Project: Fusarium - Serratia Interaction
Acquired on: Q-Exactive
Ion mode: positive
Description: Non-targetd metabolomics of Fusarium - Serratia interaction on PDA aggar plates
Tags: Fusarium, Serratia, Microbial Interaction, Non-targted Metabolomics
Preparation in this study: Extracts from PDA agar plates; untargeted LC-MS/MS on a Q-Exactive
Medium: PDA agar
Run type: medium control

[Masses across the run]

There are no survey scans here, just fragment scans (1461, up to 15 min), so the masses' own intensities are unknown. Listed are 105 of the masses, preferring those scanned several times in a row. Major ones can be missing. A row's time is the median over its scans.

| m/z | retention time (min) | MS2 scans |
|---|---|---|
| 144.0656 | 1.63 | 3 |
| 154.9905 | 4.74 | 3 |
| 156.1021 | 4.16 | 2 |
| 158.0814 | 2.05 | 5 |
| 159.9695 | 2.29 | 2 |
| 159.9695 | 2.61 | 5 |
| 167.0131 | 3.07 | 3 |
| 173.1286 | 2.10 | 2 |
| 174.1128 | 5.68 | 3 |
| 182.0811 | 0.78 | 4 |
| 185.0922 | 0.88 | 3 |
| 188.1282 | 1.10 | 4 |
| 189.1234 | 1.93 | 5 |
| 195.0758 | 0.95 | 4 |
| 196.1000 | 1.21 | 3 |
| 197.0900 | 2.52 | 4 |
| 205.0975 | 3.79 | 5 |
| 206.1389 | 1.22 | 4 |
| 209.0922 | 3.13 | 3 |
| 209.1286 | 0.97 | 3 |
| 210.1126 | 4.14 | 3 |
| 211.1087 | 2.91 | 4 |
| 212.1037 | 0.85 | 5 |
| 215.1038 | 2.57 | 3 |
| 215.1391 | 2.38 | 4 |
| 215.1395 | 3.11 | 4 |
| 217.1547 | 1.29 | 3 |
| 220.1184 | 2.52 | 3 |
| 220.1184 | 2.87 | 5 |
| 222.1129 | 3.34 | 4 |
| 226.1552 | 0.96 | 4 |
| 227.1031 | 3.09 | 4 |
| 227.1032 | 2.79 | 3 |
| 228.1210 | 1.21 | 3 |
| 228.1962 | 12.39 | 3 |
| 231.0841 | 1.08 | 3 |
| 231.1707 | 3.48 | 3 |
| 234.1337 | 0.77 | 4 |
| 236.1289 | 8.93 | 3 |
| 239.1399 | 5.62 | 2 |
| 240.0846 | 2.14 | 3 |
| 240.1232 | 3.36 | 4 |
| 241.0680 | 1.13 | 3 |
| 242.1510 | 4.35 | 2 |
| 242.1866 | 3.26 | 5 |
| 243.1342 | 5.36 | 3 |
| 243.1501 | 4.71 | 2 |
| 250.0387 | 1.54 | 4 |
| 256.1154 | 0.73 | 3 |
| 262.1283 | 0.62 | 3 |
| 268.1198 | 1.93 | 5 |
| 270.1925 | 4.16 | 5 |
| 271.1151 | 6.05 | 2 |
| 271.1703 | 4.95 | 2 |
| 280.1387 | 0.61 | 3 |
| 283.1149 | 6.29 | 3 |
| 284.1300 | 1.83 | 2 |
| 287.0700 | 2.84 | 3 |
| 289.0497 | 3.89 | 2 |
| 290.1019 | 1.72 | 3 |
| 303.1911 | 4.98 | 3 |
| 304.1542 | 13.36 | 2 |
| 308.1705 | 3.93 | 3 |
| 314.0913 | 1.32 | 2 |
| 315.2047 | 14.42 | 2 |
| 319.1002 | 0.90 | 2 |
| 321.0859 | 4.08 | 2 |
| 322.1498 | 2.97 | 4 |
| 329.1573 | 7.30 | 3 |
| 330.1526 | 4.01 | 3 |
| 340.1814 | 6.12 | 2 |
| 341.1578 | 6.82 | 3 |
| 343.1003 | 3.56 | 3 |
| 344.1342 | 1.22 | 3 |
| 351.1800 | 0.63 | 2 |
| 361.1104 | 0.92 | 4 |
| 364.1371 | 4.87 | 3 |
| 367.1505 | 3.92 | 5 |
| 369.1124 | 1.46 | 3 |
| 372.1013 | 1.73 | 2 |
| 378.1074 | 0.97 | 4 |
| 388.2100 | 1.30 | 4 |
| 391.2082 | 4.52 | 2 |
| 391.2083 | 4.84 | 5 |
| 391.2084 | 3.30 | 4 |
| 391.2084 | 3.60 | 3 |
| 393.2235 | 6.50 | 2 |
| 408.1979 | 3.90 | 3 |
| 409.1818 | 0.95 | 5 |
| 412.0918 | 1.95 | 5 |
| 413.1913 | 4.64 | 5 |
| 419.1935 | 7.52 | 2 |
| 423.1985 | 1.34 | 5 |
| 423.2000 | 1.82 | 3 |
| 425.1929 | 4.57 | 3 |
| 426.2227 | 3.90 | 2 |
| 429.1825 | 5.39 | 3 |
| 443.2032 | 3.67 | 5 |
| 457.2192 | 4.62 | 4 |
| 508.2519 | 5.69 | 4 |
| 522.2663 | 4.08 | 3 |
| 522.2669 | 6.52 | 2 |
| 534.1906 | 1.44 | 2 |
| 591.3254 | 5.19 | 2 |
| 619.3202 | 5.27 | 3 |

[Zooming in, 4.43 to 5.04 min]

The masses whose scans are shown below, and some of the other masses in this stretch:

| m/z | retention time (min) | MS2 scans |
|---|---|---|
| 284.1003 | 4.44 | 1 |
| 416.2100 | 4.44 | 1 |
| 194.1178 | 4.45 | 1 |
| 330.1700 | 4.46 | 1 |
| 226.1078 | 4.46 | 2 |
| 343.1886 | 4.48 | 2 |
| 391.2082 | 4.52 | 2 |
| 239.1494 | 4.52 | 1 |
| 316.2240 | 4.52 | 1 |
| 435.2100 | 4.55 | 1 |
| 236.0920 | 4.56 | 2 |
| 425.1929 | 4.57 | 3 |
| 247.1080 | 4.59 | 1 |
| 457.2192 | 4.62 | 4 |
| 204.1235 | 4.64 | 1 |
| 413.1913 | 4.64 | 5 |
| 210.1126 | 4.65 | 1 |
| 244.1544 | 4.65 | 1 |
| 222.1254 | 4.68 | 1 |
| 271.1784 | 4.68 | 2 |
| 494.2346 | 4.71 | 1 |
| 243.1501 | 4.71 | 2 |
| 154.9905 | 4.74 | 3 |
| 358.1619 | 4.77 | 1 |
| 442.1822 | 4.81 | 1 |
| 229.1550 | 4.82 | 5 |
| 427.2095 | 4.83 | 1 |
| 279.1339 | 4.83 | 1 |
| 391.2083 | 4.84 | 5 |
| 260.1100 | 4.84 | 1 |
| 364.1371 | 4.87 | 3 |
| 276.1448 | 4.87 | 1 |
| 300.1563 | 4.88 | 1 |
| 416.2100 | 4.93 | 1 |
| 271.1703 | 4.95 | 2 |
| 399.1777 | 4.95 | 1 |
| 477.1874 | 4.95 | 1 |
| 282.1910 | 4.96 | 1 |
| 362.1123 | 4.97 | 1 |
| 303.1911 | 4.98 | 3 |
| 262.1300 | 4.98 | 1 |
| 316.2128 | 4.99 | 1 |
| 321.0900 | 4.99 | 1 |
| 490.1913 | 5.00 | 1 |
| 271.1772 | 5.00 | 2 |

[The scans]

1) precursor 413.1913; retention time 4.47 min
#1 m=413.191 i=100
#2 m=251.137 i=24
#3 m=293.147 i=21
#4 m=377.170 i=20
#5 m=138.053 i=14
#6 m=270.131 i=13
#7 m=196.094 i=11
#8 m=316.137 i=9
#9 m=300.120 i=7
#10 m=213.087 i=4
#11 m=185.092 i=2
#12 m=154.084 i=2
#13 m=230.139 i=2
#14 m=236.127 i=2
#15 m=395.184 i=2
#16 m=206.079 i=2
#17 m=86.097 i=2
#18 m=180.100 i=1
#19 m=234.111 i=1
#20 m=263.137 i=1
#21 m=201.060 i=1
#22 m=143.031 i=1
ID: Likely formula C17H30N2O8 ([M+Na]+, ion C17H30N2NaO8+). Class: Carboxylic acids and derivatives. Another ion of the same compound would help confirm this.
Assigned peaks: 413.191: precursor; 293.147: C13H22N2NaO4+; 270.131: C11H21NNaO5+; 251.137: C11H20N2NaO3+; 234.111: C11H17NNaO3+; 230.139: C11H20NO4+; 213.087: C9H13N2O4+; 206.079: C9H13NNaO3+; 201.060: C5H13O8+; 196.094: C8H15NNaO3+; 185.092: C8H13N2O3+; 180.100: C8H15NNaO2+; 154.084: C6H13NNaO2+; 143.031: C4H8NaO4+; 138.053: C5H9NNaO2+; 86.097: C5H12N+

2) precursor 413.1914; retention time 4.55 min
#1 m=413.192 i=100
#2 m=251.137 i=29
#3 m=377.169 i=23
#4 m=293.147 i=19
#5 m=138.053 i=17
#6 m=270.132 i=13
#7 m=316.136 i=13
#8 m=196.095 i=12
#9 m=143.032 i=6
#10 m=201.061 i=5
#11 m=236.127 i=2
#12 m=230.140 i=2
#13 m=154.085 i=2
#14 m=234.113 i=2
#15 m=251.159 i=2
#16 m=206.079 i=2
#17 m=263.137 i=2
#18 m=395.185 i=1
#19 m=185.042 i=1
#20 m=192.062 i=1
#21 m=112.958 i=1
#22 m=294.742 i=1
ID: Best ion formula, uncertain: C17H30N2NaO8+.
Assigned peaks: 413.192: precursor; 316.136: C12H23NNaO7+; 293.147: C13H22N2NaO4+; 270.132: C11H21NNaO5+; 263.137: C12H20N2NaO3+; 251.159: C10H23N2O5+; 251.137: C11H20N2NaO3+; 230.140: C11H20NO4+; 206.079: C9H13NNaO3+; 201.061: C5H13O8+; 196.095: C8H15NNaO3+; 192.062: C8H11NNaO3+; 185.042: C6H10NaO5+; 154.085: C6H13NNaO2+; 143.032: C4H8NaO4+; 138.053: C5H9NNaO2+

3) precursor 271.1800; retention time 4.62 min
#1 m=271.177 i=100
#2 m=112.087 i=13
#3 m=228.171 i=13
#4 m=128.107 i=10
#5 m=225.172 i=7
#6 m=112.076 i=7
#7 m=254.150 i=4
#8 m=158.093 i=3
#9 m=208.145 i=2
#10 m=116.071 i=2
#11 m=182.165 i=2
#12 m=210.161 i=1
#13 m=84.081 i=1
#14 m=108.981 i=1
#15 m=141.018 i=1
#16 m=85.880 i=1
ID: By mass alone: 84.081 C5H10N+.

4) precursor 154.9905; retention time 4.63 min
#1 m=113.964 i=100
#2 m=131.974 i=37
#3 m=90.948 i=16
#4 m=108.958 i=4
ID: Reads as inorganic or metal-containing ion.

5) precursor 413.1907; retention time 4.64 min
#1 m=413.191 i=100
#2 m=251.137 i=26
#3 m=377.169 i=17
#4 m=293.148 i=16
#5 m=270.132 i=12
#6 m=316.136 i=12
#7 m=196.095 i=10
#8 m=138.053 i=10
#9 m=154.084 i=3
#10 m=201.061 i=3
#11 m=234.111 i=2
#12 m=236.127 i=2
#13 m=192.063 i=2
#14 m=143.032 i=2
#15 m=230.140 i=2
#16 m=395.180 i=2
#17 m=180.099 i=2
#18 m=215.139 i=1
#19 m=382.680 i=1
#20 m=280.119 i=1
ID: Best ion formula, uncertain: C17H30N2NaO8+.
Assigned peaks: 413.191: precursor; 395.180: C17H28N2NaO7+; 316.136: C12H23NNaO7+; 280.119: C14H18NO5+; 251.137: C11H20N2NaO3+; 234.111: C11H17NNaO3+; 230.140: C11H20NO4+; 215.139: C10H19N2O3+; 201.061: C5H13O8+; 196.095: C8H15NNaO3+; 192.063: C8H11NNaO3+; 180.099: C8H15NNaO2+; 154.084: C6H13NNaO2+; 143.032: C4H8NaO4+; 138.053: C5H9NNaO2+

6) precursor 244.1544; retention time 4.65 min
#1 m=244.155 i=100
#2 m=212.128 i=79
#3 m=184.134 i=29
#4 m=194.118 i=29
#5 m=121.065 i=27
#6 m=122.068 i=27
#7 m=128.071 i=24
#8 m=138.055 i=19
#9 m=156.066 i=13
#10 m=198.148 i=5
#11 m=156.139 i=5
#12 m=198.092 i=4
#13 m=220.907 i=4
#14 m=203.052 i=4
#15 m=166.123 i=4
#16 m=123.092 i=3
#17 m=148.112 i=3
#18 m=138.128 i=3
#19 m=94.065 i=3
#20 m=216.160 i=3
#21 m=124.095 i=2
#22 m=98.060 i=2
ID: Ion formula C12H22NO4+; adduct and structure open.
Assigned peaks: 244.155: precursor; 212.128: C11H18NO3+; 198.148: C11H20NO2+; 194.118: C11H16NO2+; 184.134: C10H18NO2+; 166.123: C10H16NO+; 156.139: C9H18NO+; 156.066: C7H10NO3+; 148.112: C10H14N+; 138.128: C9H16N+; 128.071: C6H10NO2+; 121.065: C8H9O+

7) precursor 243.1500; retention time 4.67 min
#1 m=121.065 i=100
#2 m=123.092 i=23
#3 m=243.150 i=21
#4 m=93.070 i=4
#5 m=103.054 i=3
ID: Likely formula C15H18N2O ([M+H]+, ion C15H19N2O+).
Assigned peaks: 243.150: precursor; 123.092: C7H11N2+; 121.065: C8H9O+

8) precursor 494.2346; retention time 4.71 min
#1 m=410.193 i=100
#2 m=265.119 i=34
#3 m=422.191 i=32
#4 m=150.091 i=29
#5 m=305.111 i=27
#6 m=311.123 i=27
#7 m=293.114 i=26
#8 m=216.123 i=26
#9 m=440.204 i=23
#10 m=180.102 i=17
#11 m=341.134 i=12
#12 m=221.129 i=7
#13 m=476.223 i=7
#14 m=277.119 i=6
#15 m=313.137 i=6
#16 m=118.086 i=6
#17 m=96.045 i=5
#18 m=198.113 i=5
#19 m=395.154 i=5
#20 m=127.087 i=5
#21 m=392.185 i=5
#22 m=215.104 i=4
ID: Losses from the precursor: 3 H2O to 440.204. By mass alone: 118.086 C5H12NO2+.

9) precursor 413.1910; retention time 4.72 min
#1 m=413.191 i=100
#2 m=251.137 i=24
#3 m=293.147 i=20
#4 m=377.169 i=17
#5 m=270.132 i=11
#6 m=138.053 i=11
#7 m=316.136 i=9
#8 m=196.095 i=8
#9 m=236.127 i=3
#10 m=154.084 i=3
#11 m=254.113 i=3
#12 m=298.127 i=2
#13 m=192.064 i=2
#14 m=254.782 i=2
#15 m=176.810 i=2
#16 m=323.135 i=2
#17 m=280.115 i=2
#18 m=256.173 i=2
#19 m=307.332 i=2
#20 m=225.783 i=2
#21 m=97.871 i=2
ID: Best ion formula, uncertain: C17H30N2NaO8+.
Assigned peaks: 413.191: precursor; 316.136: C12H23NNaO7+; 293.147: C13H22N2NaO4+; 280.115: C12H19NNaO5+; 251.137: C11H20N2NaO3+; 196.095: C8H15NNaO3+; 154.084: C6H13NNaO2+; 138.053: C5H9NNaO2+

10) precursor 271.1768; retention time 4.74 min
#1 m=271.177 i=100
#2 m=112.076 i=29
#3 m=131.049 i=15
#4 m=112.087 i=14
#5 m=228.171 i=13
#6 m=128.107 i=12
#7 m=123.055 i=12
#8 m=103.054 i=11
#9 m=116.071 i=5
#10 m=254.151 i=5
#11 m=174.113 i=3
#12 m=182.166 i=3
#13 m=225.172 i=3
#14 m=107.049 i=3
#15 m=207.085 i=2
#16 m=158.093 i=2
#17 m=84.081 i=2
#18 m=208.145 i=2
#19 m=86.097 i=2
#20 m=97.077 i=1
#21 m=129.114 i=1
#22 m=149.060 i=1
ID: Best ion formula, uncertain: C12H23N4O3+.
Assigned peaks: 271.177: precursor; 254.151: C12H20N3O3+; 228.171: C11H22N3O2+; 225.172: C11H21N4O+; 208.145: C11H18N3O+; 182.166: C10H20N3+; 174.113: C8H16NO3+; 158.093: C6H12N3O2+; 149.060: C9H9O2+; 131.049: C9H7O+; 129.114: C5H13N4+; 128.107: C7H14NO+; 123.055: C6H7N2O+; 116.071: C5H10NO2+; 112.087: C5H10N3+; 112.076: C6H10NO+; 107.049: C7H7O+; 103.054: C8H7+; 97.077: C5H9N2+; 86.097: C5H12N+; 84.081: C5H10N+

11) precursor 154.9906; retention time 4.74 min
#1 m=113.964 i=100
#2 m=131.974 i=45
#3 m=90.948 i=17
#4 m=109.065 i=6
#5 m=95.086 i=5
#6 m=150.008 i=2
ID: Likely iron adduct ion: FeC4H7N2O+.

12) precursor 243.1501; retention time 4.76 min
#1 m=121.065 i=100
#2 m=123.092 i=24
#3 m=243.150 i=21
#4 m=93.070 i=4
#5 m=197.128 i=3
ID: Likely formula C15H18N2O ([M+H]+, ion C15H19N2O+).
Assigned peaks: 243.150: precursor; 123.092: C7H11N2+; 121.065: C8H9O+; 93.070: C7H9+

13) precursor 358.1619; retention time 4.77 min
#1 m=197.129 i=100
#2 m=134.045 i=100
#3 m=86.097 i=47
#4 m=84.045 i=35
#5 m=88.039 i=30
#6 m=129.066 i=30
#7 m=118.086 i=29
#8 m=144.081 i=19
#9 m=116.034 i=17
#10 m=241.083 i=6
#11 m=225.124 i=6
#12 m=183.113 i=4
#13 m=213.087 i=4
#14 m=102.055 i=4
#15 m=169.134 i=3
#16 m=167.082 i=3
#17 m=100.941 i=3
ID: Likely formula C15H23N3O7 ([M+H]+, ion C15H24N3O7+).
Assigned peaks: 241.083: C10H13N2O5+; 225.124: C11H17N2O3+; 197.129: C10H17N2O2+; 183.113: C9H15N2O2+; 144.081: C10H10N+; 134.045: C4H8NO4+; 129.066: C5H9N2O2+; 118.086: C5H12NO2+; 116.034: C4H6NO3+; 88.039: C3H6NO2+; 86.097: C5H12N+; 84.045: C4H6NO+
Structure candidates, most likely first: CC(C)CC(NC(=O)C1CCC(=O)N1)C(=O)NC(CC(=O)O)C(=O)O as [M+H]+ (in silico), p=0.16; Glu-Leu-Asp, CC(C)CC(NC(=O)C(N)CCC(=O)O)C(=O)NC(CC(=O)O)C(=O)O as [M+H-H2O]+, p=0.04; none of these, p=0.80

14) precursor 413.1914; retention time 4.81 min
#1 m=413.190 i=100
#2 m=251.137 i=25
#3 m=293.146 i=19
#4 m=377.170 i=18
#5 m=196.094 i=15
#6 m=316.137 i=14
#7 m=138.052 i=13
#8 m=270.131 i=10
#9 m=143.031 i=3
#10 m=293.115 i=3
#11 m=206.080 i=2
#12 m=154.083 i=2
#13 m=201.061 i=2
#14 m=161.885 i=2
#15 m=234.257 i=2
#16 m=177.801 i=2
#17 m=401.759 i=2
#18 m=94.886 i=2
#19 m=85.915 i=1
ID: Best ion formula, uncertain: C17H30N2NaO8+.
Assigned peaks: 413.190: precursor; 316.137: C12H23NNaO7+; 293.146: C13H22N2NaO4+; 293.115: C14H17N2O5+; 270.131: C11H21NNaO5+; 251.137: C11H20N2NaO3+; 206.080: C11H12NO3+; 201.061: C5H13O8+; 196.094: C8H15NNaO3+; 154.083: C6H13NNaO2+; 143.031: C4H8NaO4+; 138.052: C5H9NNaO2+

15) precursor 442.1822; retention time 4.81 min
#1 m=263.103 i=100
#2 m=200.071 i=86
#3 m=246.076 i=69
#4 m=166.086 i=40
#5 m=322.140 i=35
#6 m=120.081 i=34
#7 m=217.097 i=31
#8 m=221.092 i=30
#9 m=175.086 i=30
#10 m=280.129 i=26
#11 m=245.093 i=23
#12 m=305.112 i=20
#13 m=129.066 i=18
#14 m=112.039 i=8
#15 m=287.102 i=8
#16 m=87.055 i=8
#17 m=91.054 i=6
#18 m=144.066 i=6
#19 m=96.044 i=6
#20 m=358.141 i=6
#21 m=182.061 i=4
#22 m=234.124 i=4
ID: Likely formula C19H27N3O9 ([M+H]+, ion C19H28N3O9+). Class: Carboxylic acids and derivatives.
Assigned peaks: 358.141: C18H20N3O5+; 322.140: C15H20N3O5+; 305.112: C15H17N2O5+; 280.129: C13H18N3O4+; 263.103: C13H15N2O4+; 246.076: C13H12NO4+; 245.093: C13H13N2O3+; 234.124: C12H16N3O2+; 221.092: C11H13N2O3+; 217.097: C12H13N2O2+; 200.071: C12H10NO2+; 182.061: C12H8NO+; 175.086: C10H11N2O+; 166.086: C9H12NO2+; 144.066: C6H10NO3+; 129.066: C5H9N2O2+; 120.081: C8H10N+; 112.039: C5H6NO2+; 96.044: C5H6NO+; 91.054: C7H7+; 87.055: C3H7N2O+

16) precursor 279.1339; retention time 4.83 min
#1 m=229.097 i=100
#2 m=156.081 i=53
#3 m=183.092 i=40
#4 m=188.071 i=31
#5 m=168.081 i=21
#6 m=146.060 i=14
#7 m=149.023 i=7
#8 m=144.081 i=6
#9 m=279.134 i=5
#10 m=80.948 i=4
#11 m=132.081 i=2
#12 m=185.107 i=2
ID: Best ion formula, uncertain: C14H19N2O4+.
Assigned peaks: 279.134: precursor; 229.097: C13H13N2O2+; 188.071: C11H10NO2+; 183.092: C12H11N2+; 168.081: C12H10N+; 156.081: C11H10N+; 149.023: C8H5O3+; 146.060: C9H8NO+; 144.081: C10H10N+

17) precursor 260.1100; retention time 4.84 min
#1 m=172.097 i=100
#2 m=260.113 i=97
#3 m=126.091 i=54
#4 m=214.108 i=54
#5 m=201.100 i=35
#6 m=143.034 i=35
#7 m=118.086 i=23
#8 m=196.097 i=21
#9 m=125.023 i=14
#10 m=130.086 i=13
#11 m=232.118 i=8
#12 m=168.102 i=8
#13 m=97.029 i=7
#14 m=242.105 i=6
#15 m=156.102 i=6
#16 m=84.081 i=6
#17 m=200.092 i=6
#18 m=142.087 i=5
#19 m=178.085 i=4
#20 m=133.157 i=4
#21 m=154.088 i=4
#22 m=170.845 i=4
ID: By mass alone: 118.086 C5H12NO2+, 84.081 C5H10N+.

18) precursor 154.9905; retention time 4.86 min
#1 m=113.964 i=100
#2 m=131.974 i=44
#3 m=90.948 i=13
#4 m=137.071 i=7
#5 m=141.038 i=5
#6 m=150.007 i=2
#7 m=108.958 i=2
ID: Reads as inorganic or metal-containing ion.

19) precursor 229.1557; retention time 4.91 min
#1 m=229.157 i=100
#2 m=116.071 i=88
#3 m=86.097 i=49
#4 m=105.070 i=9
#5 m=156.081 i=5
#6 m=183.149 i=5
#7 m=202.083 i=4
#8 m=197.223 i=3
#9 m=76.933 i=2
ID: Candidate ion formulas, none certain: C11H21N2O3+ 0.62. Top candidate: [M+H]+ of C11H20N2O3. Assuming C11H21N2O3+: assigned product ions: 183.149 C10H19N2O+, 116.071 C5H10NO2+, 105.070 C8H9+, 86.097 C5H12N+.

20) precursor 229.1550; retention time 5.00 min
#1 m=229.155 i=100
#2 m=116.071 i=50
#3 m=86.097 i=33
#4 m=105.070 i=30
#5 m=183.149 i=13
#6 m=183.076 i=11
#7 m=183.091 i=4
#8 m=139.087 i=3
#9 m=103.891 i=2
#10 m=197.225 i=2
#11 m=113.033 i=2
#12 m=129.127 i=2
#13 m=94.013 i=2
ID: Ion formula C11H21N2O3+; adduct and structure open.
Assigned peaks: 229.155: precursor; 183.149: C10H19N2O+; 139.087: C7H11N2O+; 129.127: C8H17O+; 116.071: C5H10NO2+; 105.070: C8H9+; 86.097: C5H12N+

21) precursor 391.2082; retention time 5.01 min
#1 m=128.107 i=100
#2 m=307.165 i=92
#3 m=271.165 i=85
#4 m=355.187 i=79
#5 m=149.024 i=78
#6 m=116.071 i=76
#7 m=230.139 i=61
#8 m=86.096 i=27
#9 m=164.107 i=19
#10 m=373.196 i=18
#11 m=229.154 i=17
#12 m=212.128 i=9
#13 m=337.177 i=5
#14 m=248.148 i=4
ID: Likely formula C17H30N2O8 ([M+H]+, ion C17H31N2O8+). Class: Carboxylic acids and derivatives. A better scan would help confirm this.
Assigned peaks: 373.196: C17H29N2O7+; 355.187: C17H27N2O6+; 337.177: C17H25N2O5+; 307.165: C16H23N2O4+; 271.165: C13H23N2O4+; 248.148: C11H22NO5+; 230.139: C11H20NO4+; 229.154: C11H21N2O3+; 212.128: C11H18NO3+; 164.107: C10H14NO+; 149.024: C8H5O3+; 128.107: C7H14NO+; 116.071: C5H10NO2+; 86.096: C5H12N+
Structure candidates for C17H30N2O8 [M+H]+, most likely first: CC(C)CC(NCC(=O)C(O)C(O)C(O)CO)C(=O)N1CCCC1C(=O)O (in silico), p=0.12; none of these, p=0.88

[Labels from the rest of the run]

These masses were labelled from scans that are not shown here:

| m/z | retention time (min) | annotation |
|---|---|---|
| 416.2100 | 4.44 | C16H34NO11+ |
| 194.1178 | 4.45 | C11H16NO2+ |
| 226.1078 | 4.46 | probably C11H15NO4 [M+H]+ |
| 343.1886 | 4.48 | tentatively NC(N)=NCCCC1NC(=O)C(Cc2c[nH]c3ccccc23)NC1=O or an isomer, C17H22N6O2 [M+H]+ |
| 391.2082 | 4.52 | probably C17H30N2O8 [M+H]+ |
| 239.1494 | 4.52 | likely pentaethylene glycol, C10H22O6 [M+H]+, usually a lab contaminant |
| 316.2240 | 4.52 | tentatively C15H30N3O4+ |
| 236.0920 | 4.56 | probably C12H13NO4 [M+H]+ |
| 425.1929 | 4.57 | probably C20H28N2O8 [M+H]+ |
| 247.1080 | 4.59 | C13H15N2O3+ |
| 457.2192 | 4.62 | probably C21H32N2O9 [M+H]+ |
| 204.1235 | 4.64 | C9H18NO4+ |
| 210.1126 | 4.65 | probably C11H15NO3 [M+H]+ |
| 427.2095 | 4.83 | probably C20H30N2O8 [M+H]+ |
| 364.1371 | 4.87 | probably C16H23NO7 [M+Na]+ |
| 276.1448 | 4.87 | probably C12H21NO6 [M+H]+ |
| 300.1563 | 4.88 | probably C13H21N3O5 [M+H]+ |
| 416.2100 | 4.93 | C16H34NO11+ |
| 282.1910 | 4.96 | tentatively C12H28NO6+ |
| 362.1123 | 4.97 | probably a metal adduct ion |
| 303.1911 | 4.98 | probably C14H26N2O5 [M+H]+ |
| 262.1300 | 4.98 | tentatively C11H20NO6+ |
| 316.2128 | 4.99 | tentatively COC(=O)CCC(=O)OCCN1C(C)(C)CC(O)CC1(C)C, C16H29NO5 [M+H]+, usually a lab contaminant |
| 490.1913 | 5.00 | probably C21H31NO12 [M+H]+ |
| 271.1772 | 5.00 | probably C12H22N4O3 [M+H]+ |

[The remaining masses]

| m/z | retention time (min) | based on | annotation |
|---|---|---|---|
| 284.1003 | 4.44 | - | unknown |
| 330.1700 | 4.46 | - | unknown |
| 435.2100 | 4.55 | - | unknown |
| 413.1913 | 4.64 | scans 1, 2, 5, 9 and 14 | probably C17H30N2O8 [M+Na]+ |
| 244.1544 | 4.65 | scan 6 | C12H22NO4+ |
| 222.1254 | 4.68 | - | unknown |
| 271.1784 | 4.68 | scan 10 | tentatively C12H23N4O3+ |
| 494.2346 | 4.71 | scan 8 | unknown |
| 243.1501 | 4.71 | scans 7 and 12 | probably C15H18N2O [M+H]+ |
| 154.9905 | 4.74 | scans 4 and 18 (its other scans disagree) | probably an inorganic or metal-containing ion |
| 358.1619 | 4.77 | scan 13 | probably C15H23N3O7 [M+H]+ |
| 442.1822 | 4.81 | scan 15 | probably C19H27N3O9 [M+H]+ |
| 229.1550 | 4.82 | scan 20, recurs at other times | C11H21N2O3+ (perhaps background, or a peak's tail) |
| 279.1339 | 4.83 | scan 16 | tentatively C14H19N2O4+ |
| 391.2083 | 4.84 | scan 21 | probably C17H30N2O8 [M+H]+ |
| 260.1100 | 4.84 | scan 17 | unknown |
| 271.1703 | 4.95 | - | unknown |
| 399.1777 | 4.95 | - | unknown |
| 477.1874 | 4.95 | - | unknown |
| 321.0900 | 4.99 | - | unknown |